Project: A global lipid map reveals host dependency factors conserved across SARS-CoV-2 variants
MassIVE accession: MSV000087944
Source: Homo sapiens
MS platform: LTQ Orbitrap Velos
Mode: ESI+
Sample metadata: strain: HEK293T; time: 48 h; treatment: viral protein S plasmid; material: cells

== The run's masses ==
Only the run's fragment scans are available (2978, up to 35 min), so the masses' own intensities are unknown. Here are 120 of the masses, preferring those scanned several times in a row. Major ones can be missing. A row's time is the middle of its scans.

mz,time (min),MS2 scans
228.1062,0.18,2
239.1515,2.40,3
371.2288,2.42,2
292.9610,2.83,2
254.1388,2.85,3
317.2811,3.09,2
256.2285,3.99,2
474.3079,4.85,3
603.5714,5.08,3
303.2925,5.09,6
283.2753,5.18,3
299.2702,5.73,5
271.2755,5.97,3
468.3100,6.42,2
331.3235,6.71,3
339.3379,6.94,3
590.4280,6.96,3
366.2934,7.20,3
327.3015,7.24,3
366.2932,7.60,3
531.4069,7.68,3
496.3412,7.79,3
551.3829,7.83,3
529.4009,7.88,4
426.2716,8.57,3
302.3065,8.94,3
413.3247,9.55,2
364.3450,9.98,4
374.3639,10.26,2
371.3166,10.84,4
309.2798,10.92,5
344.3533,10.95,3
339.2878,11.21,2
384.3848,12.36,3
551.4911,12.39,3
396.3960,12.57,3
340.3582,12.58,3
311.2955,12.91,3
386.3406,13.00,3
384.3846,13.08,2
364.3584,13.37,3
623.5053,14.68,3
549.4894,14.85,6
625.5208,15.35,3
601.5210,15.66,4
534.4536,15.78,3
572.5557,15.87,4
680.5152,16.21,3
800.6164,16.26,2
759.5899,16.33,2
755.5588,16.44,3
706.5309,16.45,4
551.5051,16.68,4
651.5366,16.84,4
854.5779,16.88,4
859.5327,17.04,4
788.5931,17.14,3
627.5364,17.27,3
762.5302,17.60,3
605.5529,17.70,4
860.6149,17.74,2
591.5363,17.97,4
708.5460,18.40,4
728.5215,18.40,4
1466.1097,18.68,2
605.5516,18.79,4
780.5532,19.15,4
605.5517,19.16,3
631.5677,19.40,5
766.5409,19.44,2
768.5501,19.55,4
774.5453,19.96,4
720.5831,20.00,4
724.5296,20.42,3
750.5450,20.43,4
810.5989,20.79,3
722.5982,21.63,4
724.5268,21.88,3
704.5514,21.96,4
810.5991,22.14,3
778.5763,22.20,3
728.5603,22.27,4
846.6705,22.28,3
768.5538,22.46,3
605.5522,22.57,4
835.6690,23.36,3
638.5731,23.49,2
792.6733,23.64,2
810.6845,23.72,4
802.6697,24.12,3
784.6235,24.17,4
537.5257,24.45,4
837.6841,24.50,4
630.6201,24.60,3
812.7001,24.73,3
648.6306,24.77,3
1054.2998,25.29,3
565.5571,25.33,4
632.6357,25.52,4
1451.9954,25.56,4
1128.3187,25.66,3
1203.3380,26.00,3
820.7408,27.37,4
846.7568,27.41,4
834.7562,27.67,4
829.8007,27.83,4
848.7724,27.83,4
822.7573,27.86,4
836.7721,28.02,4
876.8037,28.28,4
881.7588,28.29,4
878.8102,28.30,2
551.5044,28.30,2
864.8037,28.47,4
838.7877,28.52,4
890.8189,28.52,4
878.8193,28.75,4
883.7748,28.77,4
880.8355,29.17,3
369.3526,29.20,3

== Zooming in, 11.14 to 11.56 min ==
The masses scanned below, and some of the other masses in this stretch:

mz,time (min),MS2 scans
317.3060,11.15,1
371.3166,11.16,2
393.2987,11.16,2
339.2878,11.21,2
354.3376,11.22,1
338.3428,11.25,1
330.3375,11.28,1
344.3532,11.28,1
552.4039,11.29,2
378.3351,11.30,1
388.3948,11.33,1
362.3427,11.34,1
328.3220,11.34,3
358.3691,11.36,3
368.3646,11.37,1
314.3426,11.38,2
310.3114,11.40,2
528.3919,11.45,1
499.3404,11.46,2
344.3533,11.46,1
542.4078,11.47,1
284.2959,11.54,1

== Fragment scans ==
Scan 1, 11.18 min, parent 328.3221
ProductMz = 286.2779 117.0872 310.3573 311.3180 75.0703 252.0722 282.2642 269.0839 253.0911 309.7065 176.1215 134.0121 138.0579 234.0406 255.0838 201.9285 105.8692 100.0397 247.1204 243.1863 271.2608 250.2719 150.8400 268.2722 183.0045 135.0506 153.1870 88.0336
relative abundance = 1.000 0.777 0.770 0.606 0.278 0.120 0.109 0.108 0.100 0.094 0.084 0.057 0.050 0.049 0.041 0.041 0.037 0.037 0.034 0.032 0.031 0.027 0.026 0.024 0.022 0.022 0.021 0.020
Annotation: Tentative composition C20H42NO2+. Some main peaks are unassigned, so the spectrum may be mixed.

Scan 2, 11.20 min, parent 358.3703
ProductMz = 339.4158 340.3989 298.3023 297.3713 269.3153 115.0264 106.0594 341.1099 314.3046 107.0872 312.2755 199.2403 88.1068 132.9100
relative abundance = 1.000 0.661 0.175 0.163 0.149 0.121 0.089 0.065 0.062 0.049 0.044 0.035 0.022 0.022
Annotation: Ion formula C22H48NO2+; adduct and structure open. A better scan would help confirm this.

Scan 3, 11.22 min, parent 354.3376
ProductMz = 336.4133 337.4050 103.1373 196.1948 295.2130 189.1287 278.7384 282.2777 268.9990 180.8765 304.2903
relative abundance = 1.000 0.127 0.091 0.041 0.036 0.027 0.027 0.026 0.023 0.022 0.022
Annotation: Tentative composition C22H44NO2+. A better scan would help confirm this. Some main peaks are unassigned, so the spectrum may be mixed.

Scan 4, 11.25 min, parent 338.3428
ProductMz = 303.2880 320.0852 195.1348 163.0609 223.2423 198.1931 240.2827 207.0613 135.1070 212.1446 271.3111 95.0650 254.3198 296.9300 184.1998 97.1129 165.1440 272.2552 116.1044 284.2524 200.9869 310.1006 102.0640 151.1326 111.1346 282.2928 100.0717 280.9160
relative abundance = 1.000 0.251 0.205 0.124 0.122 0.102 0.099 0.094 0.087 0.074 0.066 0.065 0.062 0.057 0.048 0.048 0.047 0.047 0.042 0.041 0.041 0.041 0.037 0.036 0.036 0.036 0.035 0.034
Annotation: Tentative composition C22H44NO+. A better scan would help confirm this. Some main peaks are unassigned, so the spectrum may be mixed.

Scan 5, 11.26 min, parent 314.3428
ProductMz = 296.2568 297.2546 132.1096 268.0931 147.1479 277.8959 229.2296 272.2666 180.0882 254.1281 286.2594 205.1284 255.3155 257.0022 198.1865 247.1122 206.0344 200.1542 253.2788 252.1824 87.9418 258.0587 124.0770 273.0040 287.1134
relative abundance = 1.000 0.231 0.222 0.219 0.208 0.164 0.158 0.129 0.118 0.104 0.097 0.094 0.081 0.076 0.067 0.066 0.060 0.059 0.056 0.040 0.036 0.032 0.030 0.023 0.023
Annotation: Tentative composition C20H44NO+. Some main peaks are unassigned, so the spectrum may be mixed.

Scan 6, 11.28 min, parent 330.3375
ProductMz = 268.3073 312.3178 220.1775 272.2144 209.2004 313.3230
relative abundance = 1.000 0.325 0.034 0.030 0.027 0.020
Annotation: Tentative composition C20H44NO2+. Some main peaks are unassigned, so the spectrum may be mixed.

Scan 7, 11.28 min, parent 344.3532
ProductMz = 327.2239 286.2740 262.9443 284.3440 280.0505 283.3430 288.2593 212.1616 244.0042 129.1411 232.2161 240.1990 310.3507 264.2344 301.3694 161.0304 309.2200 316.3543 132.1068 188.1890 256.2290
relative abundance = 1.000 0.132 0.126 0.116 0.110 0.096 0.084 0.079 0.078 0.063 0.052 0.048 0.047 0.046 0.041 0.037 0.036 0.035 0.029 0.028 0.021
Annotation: Tentative composition C21H46NO2+. Some main peaks are unassigned, so the spectrum may be mixed.

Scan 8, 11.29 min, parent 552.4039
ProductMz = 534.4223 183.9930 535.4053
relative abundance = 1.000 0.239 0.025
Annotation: Tentative composition C28H59NO7P+. Some main peaks are unassigned, so the spectrum may be mixed.

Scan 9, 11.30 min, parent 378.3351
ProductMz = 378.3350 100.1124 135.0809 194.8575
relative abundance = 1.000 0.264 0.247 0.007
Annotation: Tentative composition C22H45NNaO2+. Another ion of the same compound would help confirm this.
Peak formulas, by exact mass:
100.1124 C6H14N+
378.3350 C22H45NNaO2+ precursor

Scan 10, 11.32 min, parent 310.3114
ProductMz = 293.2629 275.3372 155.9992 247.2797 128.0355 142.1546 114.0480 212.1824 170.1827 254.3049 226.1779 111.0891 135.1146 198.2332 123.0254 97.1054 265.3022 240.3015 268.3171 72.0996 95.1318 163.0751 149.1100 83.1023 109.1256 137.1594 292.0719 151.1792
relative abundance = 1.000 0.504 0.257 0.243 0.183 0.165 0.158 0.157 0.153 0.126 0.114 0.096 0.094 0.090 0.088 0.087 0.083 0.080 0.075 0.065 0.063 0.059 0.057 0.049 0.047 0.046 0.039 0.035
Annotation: Tentative composition C20H40NO+. A better scan would help confirm this. Some main peaks are unassigned, so the spectrum may be mixed.

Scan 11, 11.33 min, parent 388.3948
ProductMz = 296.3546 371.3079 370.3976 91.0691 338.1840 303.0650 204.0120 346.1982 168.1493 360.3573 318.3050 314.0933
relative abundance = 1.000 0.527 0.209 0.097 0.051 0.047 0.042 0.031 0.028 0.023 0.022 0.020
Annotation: Ion formula C27H50N+; adduct and structure open. A better scan would help confirm this. Some main peaks are unassigned, so the spectrum may be mixed.

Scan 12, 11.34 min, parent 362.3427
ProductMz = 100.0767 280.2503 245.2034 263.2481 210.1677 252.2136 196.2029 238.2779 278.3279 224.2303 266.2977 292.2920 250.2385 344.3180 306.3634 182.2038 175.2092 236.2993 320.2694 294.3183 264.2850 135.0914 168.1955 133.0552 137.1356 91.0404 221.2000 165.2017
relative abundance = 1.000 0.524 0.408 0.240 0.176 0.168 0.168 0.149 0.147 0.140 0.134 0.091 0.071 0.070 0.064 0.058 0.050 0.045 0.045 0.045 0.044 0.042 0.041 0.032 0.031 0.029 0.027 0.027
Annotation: Ion formula C24H44NO+; adduct and structure open. Some main peaks are unassigned, so the spectrum may be mixed.

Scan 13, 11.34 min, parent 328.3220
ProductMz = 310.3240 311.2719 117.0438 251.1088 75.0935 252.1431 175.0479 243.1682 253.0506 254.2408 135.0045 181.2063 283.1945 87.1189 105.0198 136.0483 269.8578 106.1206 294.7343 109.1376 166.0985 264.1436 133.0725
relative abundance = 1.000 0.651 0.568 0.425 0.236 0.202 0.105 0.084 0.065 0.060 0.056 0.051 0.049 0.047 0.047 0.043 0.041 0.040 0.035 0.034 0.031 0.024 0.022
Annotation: Tentative composition C20H42NO2+. Some main peaks are unassigned, so the spectrum may be mixed.

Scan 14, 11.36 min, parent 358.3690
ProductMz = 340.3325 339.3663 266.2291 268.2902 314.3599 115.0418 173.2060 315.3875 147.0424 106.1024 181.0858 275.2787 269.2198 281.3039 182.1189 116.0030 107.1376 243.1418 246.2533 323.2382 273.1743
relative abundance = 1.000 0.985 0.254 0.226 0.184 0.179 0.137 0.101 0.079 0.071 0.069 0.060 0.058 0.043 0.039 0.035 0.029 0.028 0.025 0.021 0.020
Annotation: Tentative composition C22H48NO2+.

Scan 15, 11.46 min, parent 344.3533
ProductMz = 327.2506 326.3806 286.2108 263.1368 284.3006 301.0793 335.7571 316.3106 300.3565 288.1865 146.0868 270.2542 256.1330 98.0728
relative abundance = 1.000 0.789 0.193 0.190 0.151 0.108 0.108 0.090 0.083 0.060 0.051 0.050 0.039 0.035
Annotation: Tentative composition C21H46NO2+. A better scan would help confirm this. Some main peaks are unassigned, so the spectrum may be mixed.

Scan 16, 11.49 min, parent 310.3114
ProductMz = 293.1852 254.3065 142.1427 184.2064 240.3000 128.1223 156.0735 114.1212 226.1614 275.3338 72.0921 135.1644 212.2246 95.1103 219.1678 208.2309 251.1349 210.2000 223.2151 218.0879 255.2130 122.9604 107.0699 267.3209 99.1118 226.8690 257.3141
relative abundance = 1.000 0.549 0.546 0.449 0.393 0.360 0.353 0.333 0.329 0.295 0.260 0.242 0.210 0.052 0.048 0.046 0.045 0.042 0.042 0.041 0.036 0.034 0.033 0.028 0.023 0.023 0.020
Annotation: Tentative composition C20H40NO+. Some main peaks are unassigned, so the spectrum may be mixed.

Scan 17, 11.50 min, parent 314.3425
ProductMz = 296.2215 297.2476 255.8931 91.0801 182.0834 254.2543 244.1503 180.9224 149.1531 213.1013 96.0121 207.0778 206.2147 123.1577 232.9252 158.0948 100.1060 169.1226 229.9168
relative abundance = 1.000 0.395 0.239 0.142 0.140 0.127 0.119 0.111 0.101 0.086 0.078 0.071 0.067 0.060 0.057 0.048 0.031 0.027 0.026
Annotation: Tentative composition C20H44NO+. A better scan would help confirm this. Some main peaks are unassigned, so the spectrum may be mixed.

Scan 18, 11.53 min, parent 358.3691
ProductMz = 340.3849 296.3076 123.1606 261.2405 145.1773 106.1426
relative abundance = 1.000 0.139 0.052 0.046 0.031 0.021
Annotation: Tentative composition C22H48NO2+. Some main peaks are unassigned, so the spectrum may be mixed.

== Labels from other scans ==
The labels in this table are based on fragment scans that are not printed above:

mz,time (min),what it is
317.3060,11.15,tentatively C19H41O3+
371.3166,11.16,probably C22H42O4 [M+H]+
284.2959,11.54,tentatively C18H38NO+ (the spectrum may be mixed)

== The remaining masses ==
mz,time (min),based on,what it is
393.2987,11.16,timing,probably [M+Na]+ of the molecule that gives 371.3166 (C22H42O4)
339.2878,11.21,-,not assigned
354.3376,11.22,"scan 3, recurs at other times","tentatively C22H44NO2+ (the spectrum may be mixed) (perhaps background, or a peak's tail)"
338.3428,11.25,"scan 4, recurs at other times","tentatively C22H44NO+ (the spectrum may be mixed) (perhaps background, or a peak's tail)"
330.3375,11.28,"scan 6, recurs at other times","tentatively C20H44NO2+ (the spectrum may be mixed) (perhaps background, or a peak's tail)"
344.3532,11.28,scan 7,tentatively C21H46NO2+ (the spectrum may be mixed)
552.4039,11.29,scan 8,tentatively C28H59NO7P+ (the spectrum may be mixed)
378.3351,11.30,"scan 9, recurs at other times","tentatively C22H45NNaO2+ (perhaps background, or a peak's tail)"
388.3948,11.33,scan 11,probably C27H50N+ (the spectrum may be mixed)
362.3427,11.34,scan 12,probably C24H44NO+ (the spectrum may be mixed)
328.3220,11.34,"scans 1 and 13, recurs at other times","tentatively C20H42NO2+ (the spectrum may be mixed) (perhaps background, or a peak's tail)"
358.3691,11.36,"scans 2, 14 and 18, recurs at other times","probably C22H48NO2+ (perhaps background, or a peak's tail)"
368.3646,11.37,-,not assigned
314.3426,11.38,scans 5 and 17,tentatively C20H44NO+ (the spectrum may be mixed)
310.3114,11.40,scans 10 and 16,tentatively C20H40NO+ (the spectrum may be mixed)
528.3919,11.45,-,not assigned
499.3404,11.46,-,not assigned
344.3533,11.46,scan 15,tentatively C21H46NO2+ (the spectrum may be mixed)
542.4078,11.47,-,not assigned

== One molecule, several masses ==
- At 11.16 min, 2 masses probably come from one molecule, C22H42O4: 371.3166 [M+H]+ and 393.2987 [M+Na]+.